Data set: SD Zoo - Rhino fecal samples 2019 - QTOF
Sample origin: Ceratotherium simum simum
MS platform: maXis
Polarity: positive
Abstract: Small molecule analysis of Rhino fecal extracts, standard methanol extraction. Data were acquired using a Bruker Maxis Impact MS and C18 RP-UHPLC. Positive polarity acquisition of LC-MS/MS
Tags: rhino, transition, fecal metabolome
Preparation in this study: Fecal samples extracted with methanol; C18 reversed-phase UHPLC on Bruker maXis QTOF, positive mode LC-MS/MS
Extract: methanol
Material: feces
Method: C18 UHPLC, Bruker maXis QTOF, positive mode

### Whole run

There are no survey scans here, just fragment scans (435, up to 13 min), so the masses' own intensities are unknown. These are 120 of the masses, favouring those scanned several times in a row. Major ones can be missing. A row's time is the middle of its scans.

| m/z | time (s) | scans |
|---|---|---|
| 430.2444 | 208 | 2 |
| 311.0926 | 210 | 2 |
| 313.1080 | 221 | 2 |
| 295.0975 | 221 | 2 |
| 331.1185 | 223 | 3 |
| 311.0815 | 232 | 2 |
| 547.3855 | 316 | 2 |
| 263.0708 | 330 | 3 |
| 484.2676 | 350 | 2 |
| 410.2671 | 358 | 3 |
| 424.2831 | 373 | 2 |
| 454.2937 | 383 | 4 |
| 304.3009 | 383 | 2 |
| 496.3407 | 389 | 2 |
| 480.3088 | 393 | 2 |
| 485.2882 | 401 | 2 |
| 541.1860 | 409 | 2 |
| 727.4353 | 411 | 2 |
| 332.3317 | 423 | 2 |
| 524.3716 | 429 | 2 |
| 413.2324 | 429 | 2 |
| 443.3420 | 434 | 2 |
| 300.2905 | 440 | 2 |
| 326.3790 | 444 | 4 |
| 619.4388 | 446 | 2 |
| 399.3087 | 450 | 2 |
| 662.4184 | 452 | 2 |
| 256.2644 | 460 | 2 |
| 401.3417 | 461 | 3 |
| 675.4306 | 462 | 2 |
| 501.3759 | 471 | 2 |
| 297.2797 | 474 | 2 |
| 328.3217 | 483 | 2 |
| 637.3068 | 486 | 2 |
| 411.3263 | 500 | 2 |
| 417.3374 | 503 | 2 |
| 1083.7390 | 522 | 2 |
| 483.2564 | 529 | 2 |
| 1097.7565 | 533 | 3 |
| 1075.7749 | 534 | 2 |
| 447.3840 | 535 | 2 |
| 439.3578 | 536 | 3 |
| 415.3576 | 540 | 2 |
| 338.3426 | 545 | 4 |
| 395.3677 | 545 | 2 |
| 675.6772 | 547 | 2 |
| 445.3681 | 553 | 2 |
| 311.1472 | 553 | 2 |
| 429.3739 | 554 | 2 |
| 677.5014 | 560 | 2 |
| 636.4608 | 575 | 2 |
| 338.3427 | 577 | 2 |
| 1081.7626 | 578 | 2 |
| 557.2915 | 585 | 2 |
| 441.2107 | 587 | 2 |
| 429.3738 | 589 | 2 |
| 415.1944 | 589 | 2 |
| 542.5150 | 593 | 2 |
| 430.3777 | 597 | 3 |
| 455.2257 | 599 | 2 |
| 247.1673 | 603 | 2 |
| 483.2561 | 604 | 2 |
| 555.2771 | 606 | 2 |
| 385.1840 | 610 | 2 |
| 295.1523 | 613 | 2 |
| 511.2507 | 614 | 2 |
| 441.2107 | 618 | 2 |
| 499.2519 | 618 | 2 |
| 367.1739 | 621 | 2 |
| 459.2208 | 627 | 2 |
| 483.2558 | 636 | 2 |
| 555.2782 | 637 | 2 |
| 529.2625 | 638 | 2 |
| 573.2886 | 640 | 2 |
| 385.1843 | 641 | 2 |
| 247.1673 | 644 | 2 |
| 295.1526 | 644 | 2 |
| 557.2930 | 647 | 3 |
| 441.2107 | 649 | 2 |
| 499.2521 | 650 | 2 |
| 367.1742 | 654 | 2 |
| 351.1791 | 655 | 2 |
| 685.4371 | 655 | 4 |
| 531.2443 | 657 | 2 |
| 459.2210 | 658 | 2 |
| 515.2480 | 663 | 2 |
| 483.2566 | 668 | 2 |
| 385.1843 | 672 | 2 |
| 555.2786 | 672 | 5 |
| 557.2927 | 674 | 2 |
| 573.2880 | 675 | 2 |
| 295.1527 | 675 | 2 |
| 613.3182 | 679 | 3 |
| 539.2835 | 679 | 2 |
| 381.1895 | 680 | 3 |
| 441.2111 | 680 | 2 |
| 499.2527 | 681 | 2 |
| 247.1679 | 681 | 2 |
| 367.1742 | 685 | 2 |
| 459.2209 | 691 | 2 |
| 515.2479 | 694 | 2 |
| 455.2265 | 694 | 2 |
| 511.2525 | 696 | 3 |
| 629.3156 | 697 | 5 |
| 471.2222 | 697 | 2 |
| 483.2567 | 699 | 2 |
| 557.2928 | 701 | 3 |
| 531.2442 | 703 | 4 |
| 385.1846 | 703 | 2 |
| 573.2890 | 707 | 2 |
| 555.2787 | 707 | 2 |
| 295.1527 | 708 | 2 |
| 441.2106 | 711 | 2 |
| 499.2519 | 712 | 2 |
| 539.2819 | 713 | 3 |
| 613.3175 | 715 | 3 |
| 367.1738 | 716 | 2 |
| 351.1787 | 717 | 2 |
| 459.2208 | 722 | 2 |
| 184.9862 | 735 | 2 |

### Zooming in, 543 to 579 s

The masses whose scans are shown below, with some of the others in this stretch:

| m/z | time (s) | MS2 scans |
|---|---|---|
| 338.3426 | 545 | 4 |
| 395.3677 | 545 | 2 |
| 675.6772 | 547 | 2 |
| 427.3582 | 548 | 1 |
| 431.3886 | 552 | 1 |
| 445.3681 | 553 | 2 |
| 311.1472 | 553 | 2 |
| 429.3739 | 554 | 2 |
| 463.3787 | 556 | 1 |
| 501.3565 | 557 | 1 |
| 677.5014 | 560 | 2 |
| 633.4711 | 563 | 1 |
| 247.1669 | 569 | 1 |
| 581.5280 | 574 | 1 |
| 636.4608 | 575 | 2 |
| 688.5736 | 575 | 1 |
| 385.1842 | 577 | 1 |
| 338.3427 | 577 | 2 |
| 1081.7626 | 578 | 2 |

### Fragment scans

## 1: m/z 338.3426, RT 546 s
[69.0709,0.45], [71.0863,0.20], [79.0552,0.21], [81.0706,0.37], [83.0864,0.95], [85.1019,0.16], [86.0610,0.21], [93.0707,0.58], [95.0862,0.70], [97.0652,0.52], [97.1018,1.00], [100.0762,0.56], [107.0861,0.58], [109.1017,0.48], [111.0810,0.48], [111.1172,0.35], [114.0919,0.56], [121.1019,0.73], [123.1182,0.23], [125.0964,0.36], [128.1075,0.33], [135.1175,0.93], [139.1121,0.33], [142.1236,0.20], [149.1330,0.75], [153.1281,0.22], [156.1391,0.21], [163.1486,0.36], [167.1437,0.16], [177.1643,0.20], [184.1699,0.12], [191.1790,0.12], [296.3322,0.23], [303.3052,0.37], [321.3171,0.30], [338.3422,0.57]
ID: Fragments: 135.1175 C10H15+, 97.1018 C7H13+, 83.0864 C6H11+. Ion formula C22H44NO+; adduct and structure open. Likely class: Fatty Acyls.

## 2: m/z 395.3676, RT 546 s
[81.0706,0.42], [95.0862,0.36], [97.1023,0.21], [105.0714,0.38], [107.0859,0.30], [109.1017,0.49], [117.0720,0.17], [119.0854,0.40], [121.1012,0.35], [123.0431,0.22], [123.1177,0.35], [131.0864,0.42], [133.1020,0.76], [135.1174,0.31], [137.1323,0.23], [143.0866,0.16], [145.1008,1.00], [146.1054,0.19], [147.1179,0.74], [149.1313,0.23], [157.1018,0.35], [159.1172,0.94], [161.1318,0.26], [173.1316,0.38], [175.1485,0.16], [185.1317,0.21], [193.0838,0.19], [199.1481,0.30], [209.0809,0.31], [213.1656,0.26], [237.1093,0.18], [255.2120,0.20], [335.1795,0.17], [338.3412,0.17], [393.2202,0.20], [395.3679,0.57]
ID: Fragment formulas: 159.1172 C12H15+, 147.1179 C11H15+, 133.1020 C10H13+, 109.1017 C8H13+. Ion formula probably C29H47+. Likely class: Steroids and steroid derivatives.
Chance of each structure:
Ikshusterol, CCC(CCC(C)C1CCC2C3C(O)C=C4CC(O)CCC4(C)C3CCC12C)C(C)C as [M+H-2H2O]+ (19%)
Stigmast-4-ene-3,6-diol, CCC(CCC(C)C1CCC2C3CC(O)C4=CC(O)CCC4(C)C3CCC12C)C(C)C as [M+H-2H2O]+ (4%)
CCC(CCC(C)C1CCC2C3C=CC4=CC=CCC4(C)C3CCC12C)C(C)C as [M+H]+ (4%)
something else (73%)

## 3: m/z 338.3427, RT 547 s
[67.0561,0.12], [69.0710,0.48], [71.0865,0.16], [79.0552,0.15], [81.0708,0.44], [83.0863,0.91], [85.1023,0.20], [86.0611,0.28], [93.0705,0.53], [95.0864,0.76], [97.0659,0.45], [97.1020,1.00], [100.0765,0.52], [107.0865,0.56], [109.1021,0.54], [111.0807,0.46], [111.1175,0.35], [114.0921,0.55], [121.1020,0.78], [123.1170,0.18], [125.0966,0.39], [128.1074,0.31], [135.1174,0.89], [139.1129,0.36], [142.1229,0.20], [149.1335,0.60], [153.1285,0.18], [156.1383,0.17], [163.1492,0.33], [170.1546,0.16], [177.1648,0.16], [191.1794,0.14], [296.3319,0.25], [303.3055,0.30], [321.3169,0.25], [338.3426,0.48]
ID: Fragment formulas: 149.1335 C11H17+, 135.1174 C10H15+, 121.1020 C9H13+, 97.1020 C7H13+, 95.0864 C7H11+, 83.0863 C6H11+. Ion formula C22H44NO+; adduct and structure open. Likely class: Fatty Acyls.

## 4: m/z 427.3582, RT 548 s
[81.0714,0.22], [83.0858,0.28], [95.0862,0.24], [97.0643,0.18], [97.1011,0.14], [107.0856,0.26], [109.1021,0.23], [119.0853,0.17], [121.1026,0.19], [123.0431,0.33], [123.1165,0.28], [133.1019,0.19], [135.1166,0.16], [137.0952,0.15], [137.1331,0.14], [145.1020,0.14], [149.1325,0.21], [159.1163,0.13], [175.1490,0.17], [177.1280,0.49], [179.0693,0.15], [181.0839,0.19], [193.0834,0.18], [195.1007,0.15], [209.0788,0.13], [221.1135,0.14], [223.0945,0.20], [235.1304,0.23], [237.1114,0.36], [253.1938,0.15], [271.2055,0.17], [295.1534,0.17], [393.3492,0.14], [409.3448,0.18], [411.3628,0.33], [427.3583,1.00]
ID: Assigned ions: 177.1280 C12H17O+, 123.1165 C9H15+, 107.0856 C8H11+, 83.0858 C6H11+. Ion formula C29H47O2+; adduct and structure open.

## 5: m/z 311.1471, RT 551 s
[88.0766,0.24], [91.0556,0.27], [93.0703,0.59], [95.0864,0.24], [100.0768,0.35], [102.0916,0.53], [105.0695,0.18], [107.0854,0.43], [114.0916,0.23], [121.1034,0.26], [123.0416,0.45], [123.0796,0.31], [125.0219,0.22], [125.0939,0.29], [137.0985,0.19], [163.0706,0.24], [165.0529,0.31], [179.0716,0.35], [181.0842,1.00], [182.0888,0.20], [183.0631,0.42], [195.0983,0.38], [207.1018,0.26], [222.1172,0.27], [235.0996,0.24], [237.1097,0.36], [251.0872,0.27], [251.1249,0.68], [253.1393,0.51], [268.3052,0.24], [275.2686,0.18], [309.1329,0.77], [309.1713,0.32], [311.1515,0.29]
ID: Fragment formulas: 183.0631 C7H12NaO4+, 165.0529 C7H10NaO3+, 125.0939 C6H14NaO+, 123.0796 C6H12NaO+, 107.0854 C8H11+, 93.0703 C7H9+. Ion formula probably C14H24NaO6+.

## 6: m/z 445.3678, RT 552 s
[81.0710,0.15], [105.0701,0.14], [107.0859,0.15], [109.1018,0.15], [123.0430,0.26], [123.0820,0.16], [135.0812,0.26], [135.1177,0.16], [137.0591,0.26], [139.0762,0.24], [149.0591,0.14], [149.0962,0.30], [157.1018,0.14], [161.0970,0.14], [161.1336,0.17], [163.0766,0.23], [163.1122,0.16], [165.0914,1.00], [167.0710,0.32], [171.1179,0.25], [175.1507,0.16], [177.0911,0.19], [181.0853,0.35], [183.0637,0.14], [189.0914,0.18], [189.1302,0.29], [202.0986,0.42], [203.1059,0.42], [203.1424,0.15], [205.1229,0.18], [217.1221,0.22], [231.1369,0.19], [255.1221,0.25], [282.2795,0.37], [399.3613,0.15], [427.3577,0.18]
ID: Losses from the precursor: H2O to 427.3577. Fragments: 167.0710 C9H11O3+, 165.0914 C10H13O2+, 149.0962 C10H13O+. Ion formula probably C29H49O3+. Likely class: Prenol lipids.

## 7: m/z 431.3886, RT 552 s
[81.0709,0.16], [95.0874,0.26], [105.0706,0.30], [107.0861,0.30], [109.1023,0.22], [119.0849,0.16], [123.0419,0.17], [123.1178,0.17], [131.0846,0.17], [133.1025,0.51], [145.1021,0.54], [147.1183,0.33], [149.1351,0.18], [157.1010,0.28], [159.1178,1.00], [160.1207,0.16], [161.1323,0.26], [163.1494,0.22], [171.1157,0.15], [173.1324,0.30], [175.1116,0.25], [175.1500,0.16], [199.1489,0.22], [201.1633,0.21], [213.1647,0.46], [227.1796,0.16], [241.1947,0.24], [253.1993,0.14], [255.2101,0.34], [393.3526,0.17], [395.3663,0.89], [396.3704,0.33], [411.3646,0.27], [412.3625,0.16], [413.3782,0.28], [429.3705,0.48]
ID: Losses from the precursor: H2O to 413.3782. Fragments: 213.1647 C16H21+, 159.1178 C12H15+, 147.1183 C11H15+, 145.1021 C11H13+, 133.1025 C10H13+, 107.0861 C8H11+. C29H51O2+; most likely C29H50O2 as [M+H]+. No structure assigned.

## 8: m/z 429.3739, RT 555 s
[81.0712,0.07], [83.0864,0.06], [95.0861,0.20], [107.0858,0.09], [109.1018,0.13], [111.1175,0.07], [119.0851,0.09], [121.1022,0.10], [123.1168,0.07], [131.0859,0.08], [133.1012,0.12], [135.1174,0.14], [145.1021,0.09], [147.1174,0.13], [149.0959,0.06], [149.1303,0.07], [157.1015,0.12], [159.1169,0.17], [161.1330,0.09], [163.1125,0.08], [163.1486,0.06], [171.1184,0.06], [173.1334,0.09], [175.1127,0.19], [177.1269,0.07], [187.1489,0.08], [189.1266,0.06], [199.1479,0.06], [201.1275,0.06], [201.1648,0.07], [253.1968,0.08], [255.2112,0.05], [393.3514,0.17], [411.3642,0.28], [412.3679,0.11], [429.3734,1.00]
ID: Losses from the precursor: H2O to 411.3642. Tentatively CCC(CCC(C)C1CCC2C3C(=O)C=C4CC(O)CCC4(C)C3CCC12C)C(C)C or a related isomer (C29H48O2, [M+H]+). Likely class: Steroids and steroid derivatives.
Chance of each structure for C29H48O2 [M+H]+:
CCC(CCC(C)C1CCC2C3C(=O)C=C4CC(O)CCC4(C)C3CCC12C)C(C)C (24%)
6alpha-hydroxystigmast-4-en-3-one, CCC(CCC(C)C1CCC2C3CC(O)C4=CC(=O)CCC4(C)C3CCC12C)C(C)C (10%)
CCC(CCC(C)C1CCC2C3C(C=O)=C4CC(O)CCC4(C)C3CCC12C)C(C)C (5%)
something else (61%)

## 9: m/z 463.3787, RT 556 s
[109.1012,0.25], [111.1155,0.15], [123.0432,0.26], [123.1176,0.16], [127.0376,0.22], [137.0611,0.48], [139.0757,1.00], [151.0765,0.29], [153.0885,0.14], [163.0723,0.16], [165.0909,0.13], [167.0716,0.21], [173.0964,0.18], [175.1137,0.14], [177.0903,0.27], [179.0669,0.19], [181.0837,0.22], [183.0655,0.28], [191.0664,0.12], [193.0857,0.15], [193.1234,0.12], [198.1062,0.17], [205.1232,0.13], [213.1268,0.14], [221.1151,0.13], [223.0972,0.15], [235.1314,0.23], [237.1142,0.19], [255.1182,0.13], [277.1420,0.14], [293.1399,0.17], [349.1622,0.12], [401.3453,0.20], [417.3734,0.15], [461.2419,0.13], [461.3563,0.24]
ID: Losses from the precursor: CH2O2 to 417.3734. Peaks explained: 183.0655 C9H11O4+, 151.0765 C9H11O2+, 139.0757 C8H11O2+. Ion formula probably C29H51O4+.
Chance of each structure for C29H50O4 [M+H]+:
Alpha-Tocospiro A, CC(=O)C1(O)C(C)=C(C)C(=O)C12CCC(C)(CCCC(C)CCCC(C)CCCC(C)C)O2 (15%)
CC(=O)C12OC(C)(CCCC(C)CCCC(C)CCCC(C)C)CCC1(O)C(=O)C(C)=C2C (3%)
something else (82%)

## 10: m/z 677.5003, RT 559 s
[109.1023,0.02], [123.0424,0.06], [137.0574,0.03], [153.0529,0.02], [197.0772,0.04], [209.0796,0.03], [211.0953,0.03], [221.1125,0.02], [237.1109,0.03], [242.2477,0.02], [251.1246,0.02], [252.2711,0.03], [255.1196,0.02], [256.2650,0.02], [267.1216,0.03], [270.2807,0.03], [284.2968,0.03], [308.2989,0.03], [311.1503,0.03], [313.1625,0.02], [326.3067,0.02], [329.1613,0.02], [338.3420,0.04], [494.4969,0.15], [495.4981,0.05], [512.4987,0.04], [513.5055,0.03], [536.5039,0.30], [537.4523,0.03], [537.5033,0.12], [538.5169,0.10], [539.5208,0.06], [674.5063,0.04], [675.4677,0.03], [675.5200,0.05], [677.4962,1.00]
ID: Small ions: 109.1023 C8H13+. No formula scored well. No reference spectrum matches.

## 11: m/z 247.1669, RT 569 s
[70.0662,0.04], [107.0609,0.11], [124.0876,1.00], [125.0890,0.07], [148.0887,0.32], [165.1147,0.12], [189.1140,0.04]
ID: Assigned ions: 189.1140 C10H13N4+, 165.1147 C8H13N4+, 148.0887 C8H10N3+, 124.0876 C6H10N3+, 107.0609 C6H7N2+. Ion formula probably C12H19N6+.

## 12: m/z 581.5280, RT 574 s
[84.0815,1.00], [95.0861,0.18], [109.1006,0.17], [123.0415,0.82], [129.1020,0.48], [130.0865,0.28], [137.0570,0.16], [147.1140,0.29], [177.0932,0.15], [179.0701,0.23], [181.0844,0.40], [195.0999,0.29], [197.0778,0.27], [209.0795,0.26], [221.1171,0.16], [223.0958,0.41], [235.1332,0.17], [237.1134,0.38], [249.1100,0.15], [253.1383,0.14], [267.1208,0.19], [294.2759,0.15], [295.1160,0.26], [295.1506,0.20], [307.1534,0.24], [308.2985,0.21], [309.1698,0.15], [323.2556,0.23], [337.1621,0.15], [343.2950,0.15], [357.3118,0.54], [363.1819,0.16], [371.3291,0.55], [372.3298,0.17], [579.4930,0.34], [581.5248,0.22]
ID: C35H69N2O4+; most likely C35H68N2O4 as [M+H]+. No structure assigned.

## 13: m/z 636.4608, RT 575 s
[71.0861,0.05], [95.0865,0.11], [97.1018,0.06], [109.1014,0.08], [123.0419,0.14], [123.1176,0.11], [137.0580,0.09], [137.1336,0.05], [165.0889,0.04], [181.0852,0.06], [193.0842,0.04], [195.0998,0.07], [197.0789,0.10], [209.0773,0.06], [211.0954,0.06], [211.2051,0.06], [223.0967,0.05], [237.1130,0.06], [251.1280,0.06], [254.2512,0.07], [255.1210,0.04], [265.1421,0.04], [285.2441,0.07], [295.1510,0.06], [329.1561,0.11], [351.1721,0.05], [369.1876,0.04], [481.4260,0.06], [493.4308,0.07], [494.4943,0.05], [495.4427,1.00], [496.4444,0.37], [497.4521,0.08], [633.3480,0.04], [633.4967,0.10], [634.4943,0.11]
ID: Fragment formulas: 495.4427 C31H59O4+, 285.2441 C17H33O3+, 123.1176 C9H15+, 109.1014 C8H13+, 97.1018 C7H13+, 95.0865 C7H11+. PE 28:0, C33H66NO8P, [M+H]+; phosphatidylethanolamine by its class-specific fragments.

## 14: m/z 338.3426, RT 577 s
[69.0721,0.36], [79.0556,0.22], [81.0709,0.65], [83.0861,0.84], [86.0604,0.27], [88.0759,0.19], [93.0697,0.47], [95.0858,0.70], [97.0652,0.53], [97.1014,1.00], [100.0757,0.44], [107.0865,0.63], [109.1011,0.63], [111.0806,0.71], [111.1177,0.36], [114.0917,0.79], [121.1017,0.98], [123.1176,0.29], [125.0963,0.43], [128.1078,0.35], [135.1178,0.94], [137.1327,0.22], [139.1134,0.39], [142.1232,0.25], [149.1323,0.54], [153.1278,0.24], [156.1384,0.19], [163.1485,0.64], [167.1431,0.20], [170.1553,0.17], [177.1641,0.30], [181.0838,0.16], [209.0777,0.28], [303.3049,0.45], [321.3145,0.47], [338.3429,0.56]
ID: Peaks explained: 135.1178 C10H15+, 121.1017 C9H13+, 97.1014 C7H13+. C22H44NO+; most likely C22H43NO as [M+H]+. No structure assigned. Likely class: Fatty Acyls.

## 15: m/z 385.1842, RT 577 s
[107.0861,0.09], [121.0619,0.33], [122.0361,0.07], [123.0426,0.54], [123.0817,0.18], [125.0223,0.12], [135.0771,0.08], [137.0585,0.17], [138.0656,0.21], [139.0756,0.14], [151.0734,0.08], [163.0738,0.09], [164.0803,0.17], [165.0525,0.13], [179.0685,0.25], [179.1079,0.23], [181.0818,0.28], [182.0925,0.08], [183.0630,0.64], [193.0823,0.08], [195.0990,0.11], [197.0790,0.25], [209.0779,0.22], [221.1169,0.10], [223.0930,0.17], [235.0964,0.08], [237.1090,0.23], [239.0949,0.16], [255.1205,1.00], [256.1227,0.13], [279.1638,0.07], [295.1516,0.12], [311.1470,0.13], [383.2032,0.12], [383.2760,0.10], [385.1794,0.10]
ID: Fragment formulas: 183.0630 C7H12NaO4+, 179.1079 C11H15O2+. Ion formula probably C17H30NaO8+.

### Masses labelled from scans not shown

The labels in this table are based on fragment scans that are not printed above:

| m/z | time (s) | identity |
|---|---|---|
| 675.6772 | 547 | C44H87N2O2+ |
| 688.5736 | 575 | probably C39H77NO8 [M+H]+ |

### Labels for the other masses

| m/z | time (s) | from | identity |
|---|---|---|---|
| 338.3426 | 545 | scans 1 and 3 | C22H44NO+ |
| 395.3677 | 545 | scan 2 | tentatively C29H47+ |
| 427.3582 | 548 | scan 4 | probably C29H47O2+ |
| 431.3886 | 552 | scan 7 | probably C29H50O2 [M+H]+ |
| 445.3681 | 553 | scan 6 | tentatively C29H49O3+ |
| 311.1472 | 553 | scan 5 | tentatively C14H24NaO6+ |
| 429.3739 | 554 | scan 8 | tentatively CCC(CCC(C)C1CCC2C3C(=O)C=C4CC(O)CCC4(C)C3CCC12C)C(C)C or an isomer, C29H48O2 [M+H]+ |
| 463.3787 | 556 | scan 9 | tentatively C29H51O4+ |
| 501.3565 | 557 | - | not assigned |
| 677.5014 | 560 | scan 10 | not assigned |
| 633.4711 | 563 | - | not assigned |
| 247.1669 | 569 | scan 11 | tentatively C12H19N6+ |
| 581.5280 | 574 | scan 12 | probably C35H68N2O4 [M+H]+ |
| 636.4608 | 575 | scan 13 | PE 28:0, C33H66NO8P [M+H]+ |
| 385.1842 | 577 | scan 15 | tentatively C17H30NaO8+ |
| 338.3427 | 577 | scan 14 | probably C22H43NO [M+H]+ |
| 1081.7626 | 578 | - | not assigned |